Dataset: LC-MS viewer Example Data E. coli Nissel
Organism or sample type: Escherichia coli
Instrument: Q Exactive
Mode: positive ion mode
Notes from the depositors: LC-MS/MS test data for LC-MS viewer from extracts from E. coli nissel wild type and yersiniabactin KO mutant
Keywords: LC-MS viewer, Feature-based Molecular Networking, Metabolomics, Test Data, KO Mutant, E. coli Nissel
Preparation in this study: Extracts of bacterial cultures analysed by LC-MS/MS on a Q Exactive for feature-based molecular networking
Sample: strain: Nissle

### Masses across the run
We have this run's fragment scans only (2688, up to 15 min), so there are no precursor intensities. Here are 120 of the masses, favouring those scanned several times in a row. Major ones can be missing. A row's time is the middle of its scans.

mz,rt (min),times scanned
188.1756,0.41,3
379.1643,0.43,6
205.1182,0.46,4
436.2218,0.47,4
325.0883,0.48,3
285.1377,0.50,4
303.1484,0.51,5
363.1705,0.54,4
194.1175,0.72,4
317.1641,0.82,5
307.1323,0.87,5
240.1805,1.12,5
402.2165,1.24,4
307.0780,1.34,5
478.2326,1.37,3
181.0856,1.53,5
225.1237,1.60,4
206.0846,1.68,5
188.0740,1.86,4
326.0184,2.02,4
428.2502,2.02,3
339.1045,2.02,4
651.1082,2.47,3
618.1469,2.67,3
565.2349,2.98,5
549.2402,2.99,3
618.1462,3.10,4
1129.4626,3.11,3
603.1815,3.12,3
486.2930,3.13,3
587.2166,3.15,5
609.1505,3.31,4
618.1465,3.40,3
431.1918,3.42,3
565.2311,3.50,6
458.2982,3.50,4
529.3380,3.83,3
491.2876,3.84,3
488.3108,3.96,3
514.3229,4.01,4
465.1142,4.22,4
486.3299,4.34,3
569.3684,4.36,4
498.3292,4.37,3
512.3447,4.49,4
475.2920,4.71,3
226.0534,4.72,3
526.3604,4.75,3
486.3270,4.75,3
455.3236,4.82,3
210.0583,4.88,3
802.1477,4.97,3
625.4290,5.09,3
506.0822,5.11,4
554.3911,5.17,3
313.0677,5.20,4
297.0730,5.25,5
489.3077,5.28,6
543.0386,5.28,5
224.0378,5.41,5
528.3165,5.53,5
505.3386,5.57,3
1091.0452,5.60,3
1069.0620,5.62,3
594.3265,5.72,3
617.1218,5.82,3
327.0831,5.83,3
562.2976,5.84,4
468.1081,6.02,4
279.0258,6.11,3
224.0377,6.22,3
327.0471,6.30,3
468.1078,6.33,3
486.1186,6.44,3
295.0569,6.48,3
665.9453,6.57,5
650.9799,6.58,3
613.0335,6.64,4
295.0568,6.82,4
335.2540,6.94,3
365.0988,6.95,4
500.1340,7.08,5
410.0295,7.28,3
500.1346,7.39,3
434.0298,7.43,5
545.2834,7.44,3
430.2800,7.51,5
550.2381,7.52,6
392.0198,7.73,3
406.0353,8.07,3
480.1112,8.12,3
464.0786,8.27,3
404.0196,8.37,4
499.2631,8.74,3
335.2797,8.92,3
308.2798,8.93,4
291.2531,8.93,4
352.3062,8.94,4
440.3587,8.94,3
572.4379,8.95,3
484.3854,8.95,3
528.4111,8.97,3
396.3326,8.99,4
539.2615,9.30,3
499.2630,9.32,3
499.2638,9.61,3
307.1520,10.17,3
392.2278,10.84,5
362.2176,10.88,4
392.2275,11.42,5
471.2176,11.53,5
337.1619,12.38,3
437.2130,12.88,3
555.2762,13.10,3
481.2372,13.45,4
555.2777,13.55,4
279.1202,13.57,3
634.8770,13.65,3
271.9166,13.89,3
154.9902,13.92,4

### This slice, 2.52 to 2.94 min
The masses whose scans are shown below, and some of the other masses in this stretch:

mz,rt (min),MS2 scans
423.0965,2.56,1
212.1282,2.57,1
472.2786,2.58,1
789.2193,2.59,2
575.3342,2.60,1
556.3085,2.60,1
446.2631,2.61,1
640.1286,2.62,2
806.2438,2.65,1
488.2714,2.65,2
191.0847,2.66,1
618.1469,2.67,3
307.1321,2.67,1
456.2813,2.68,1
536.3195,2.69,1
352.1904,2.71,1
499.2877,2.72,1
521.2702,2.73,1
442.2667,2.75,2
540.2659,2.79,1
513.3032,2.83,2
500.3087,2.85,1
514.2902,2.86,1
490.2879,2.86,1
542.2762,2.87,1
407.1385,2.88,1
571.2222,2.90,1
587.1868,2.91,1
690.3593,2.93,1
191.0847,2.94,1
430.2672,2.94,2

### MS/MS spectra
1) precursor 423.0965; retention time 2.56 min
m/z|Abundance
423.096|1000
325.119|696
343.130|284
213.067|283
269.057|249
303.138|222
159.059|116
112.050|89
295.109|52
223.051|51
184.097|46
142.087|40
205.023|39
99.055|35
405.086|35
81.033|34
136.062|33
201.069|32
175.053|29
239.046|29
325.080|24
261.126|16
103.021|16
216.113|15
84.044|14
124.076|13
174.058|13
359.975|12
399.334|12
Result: Neutral losses: HPO3 to 343.130, H3PO4 to 325.119. [M+Na]+ of C13H25N2O8PS, probably S-acetylphosphopantotheine, CC(=O)SCCNC(=O)CCNC(=O)C(O)C(C)(C)COP(=O)(O)O. Confidence 0.74. Likely class: Carboxylic acids and derivatives.
Structure candidates for C13H25N2O8PS [M+Na]+, most likely first: 0.74 S-acetylphosphopantotheine, CC(=O)SCCNC(=O)CCNC(=O)C(O)C(C)(C)COP(=O)(O)O; 0.26 other

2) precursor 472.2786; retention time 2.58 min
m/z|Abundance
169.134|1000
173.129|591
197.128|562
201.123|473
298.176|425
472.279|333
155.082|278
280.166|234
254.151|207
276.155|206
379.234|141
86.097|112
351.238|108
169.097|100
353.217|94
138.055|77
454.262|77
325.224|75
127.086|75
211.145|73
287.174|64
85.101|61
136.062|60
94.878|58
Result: Low-mass fragments fit 173.129 C8H17N2O2+, 169.134 C9H17N2O+, 155.082 C7H11N2O2+, 138.055 C7H8NO2+, 86.097 C5H12N+. No formula scored well. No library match.

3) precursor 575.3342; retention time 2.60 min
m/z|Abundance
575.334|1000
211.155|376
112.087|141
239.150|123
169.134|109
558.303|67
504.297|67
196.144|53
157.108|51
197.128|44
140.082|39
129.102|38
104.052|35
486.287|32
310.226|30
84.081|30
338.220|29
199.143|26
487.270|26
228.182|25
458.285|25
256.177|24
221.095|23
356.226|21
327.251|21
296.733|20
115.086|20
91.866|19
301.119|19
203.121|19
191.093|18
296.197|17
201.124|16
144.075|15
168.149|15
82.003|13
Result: Low-mass fragments fit 169.134 C9H17N2O+, 157.108 C6H13N4O+, 140.082 C6H10N3O+, 129.102 C6H13N2O+, 112.087 C5H10N3+. No formula scored well. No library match.

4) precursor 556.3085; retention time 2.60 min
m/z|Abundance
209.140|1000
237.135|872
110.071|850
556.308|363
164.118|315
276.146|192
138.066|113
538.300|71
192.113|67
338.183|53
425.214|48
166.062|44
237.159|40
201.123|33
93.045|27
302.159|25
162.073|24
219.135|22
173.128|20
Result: Low-mass fragments fit 164.118 C9H14N3+, 138.066 C6H8N3O+, 110.071 C5H8N3+. No formula scored well. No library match.

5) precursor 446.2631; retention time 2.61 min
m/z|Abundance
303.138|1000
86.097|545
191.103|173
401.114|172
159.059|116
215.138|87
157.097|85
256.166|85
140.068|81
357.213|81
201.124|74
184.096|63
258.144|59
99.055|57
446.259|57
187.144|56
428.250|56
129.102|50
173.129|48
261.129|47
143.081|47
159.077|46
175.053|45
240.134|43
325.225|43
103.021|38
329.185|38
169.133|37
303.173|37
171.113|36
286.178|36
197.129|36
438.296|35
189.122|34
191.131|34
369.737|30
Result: Low-mass fragments fit 157.097 C7H13N2O2+, 99.055 C4H7N2O+, 86.097 C5H12N+. No formula scored well. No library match.

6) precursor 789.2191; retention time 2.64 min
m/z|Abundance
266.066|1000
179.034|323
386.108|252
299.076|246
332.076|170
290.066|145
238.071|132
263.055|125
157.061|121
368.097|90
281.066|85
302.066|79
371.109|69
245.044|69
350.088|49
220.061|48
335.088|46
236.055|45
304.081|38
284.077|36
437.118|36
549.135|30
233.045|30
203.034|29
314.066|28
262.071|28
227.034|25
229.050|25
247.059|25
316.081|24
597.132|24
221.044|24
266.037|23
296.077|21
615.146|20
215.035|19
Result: C32H41N2O21+; most likely C32H40N2O21 as [M+H]+. No structure assigned. Confidence 0.79.
Structure candidates for C32H40N2O21 [M+H]+, most likely first: 0.47 O=C(NC(COC(=O)C(CO)NC(=O)c1cc(C2OC(CO)C(O)C(O)C2O)cc(O)c1O)C(=O)O)c1cc(C2OC(CO)C(O)C(O)C2O)cc(O)c1O; 0.53 other

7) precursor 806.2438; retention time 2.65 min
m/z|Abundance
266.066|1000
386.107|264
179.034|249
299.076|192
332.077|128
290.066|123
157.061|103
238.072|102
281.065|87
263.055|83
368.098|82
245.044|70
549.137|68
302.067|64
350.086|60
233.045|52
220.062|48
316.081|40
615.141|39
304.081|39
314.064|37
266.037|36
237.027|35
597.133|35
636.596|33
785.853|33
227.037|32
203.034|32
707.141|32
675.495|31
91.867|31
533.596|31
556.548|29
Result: Comes out with scan 6, and the two masses fit one molecule, C32H40N2O21, as [M+H]+ there and [M+NH4]+ here. The ion is then C32H44N3O21+.
Structure candidates for C32H40N2O21 [M+NH4]+, most likely first: 0.43 O=C(NC(COC(=O)C(CO)NC(=O)c1cc(C2OC(CO)C(O)C(O)C2O)cc(O)c1O)C(=O)O)c1cc(C2OC(CO)C(O)C(O)C2O)cc(O)c1O; 0.57 other

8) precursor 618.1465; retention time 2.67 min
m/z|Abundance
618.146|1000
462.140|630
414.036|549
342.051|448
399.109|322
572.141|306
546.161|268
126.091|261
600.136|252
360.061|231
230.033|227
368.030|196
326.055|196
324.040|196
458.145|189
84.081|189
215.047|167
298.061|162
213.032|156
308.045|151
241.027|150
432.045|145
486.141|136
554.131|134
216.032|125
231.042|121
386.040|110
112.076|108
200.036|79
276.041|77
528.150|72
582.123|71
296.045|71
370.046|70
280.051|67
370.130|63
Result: Neutral losses: H2O to 600.136, CH2O2 to 572.141, CH2O2 + H2O to 554.131. Low-mass fragments fit 126.091 C7H12NO+, 112.076 C6H10NO+, 84.081 C5H10N+. Formula candidates: C20H34N3O15P2+, score 0.35. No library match.

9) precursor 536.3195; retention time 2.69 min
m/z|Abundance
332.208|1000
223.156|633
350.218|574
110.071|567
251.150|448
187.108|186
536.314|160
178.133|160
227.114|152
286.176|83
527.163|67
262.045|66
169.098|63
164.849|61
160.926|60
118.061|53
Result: Ion formula probably C25H42N7O6+. Confidence 0.81.
Structure candidates for C25H41N7O6 [M+H]+, most likely first: 0.07 CC(C)CC(N)C(=O)NC(Cc1cnc[nH]1)C(=O)NC(C(=O)NC(C)C(=O)N1CCCC1C(=O)O)C(C)C (in silico); 0.03 CC(C)CC(NC(=O)C(N)Cc1cnc[nH]1)C(=O)NCC(=O)NC(CC(C)C)C(=O)N1CCCC1C(=O)O; 0.90 other

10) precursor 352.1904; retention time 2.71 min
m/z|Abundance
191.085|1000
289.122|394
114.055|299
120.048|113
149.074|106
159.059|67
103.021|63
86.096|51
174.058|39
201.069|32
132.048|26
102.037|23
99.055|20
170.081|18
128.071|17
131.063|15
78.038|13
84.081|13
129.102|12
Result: Formula candidates: C14H30N3O5S+, score 0.75. Top candidate: [M+H]+ of C14H29N3O5S. Assuming C14H30N3O5S+: assigned product ions: 289.122 C12H21N2O4S+, 191.085 C7H15N2O2S+. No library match.

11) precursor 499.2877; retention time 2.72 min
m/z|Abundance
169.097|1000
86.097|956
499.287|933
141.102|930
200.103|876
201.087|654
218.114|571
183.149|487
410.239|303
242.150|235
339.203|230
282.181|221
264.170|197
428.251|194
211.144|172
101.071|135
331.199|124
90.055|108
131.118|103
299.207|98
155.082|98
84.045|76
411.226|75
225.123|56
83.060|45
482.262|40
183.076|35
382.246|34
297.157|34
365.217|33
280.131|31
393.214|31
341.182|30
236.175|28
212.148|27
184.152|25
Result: Assigned product ions: 169.097 C8H13N2O2+, 86.097 C5H12N+. C22H39N6O7+; most likely C22H38N6O7 as [M+H]+. No structure assigned. Confidence 0.87. Likely class: Polypeptides.
Structure candidates for C22H38N6O7 [M+H]+, most likely first: 0.13 CC(C)CC(NC(=O)C1CCCN1C(=O)C(C)N)C(=O)NC(CCC(N)=O)C(=O)NC(C)C(=O)O (in silico); 0.87 other

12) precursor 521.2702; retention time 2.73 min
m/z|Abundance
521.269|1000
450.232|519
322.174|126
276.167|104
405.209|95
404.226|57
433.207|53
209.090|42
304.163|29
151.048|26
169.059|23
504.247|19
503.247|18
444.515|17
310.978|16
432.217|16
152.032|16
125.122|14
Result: Appears at about the same time as scan 11, and together they fit one molecule, C22H38N6O7, as [M+H]+ there and [M+Na]+ here. That would make the ion C22H38N6NaO7+.

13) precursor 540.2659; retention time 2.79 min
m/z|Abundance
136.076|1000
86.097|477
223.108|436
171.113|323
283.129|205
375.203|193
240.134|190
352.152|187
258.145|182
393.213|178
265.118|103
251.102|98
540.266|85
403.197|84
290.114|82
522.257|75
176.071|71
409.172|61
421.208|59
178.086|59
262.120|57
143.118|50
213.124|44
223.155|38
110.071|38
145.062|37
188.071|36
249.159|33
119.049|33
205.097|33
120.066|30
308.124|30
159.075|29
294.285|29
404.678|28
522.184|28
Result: Low-mass fragments fit 136.076 C8H10NO+, 86.097 C5H12N+. No formula scored well. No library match.

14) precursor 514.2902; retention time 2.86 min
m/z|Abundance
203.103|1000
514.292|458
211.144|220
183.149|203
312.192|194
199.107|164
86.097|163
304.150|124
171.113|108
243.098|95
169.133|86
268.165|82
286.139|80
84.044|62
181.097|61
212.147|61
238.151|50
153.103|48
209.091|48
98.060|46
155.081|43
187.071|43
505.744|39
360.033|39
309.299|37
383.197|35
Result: Low-mass fragments fit 86.097 C5H12N+, 84.044 C4H6NO+. No formula scored well. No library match.

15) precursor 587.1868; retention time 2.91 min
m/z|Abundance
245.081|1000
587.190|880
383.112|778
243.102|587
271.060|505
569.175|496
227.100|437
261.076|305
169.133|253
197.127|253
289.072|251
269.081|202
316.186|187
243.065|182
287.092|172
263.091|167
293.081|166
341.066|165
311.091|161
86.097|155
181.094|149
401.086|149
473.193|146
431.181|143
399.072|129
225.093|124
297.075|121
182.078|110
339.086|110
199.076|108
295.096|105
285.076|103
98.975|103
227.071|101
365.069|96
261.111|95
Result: Neutral losses: H2O to 569.175. Formula candidates: C28H31N2O12+, score 0.73. Top candidate: [M+H]+ of C28H30N2O12. Assuming C28H31N2O12+: fragments: 383.112 C21H19O7+, 245.081 C14H13O4+. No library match.

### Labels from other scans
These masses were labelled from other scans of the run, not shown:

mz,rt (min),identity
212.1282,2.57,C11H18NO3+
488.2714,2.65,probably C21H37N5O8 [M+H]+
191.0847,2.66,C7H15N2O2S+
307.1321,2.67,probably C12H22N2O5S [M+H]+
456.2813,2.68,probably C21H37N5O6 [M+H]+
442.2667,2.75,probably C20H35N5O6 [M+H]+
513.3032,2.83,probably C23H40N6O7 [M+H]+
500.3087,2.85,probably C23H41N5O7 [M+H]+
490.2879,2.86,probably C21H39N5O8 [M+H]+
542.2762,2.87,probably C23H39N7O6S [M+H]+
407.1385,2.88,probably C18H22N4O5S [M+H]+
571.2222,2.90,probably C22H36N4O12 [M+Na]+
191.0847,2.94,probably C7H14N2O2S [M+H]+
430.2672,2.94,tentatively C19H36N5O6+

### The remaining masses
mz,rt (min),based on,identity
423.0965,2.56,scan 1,"likely S-acetylphosphopantotheine, C13H25N2O8PS [M+Na]+"
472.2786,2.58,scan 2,not assigned
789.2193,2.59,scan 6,probably C32H40N2O21 [M+H]+
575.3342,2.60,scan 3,not assigned
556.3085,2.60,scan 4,not assigned
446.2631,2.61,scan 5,not assigned
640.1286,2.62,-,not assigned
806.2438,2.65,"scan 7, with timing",probably [M+NH4]+ of the molecule that gives 789.2193 (C32H40N2O21)
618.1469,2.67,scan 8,not assigned
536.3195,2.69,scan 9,tentatively C25H42N7O6+
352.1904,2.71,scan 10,not assigned
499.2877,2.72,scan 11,probably C22H38N6O7 [M+H]+
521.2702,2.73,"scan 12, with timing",probably [M+Na]+ of the molecule that gives 499.2877 (C22H38N6O7)
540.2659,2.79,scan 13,not assigned
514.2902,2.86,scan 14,not assigned
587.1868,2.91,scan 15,not assigned
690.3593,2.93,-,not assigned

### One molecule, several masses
- At 2.59 min, 2 masses probably come from one molecule, C32H40N2O21: 789.2193 [M+H]+ and 806.2438 [M+NH4]+.
- At 2.72 min, 2 masses probably come from one molecule, C22H38N6O7: 499.2877 [M+H]+ and 521.2702 [M+Na]+.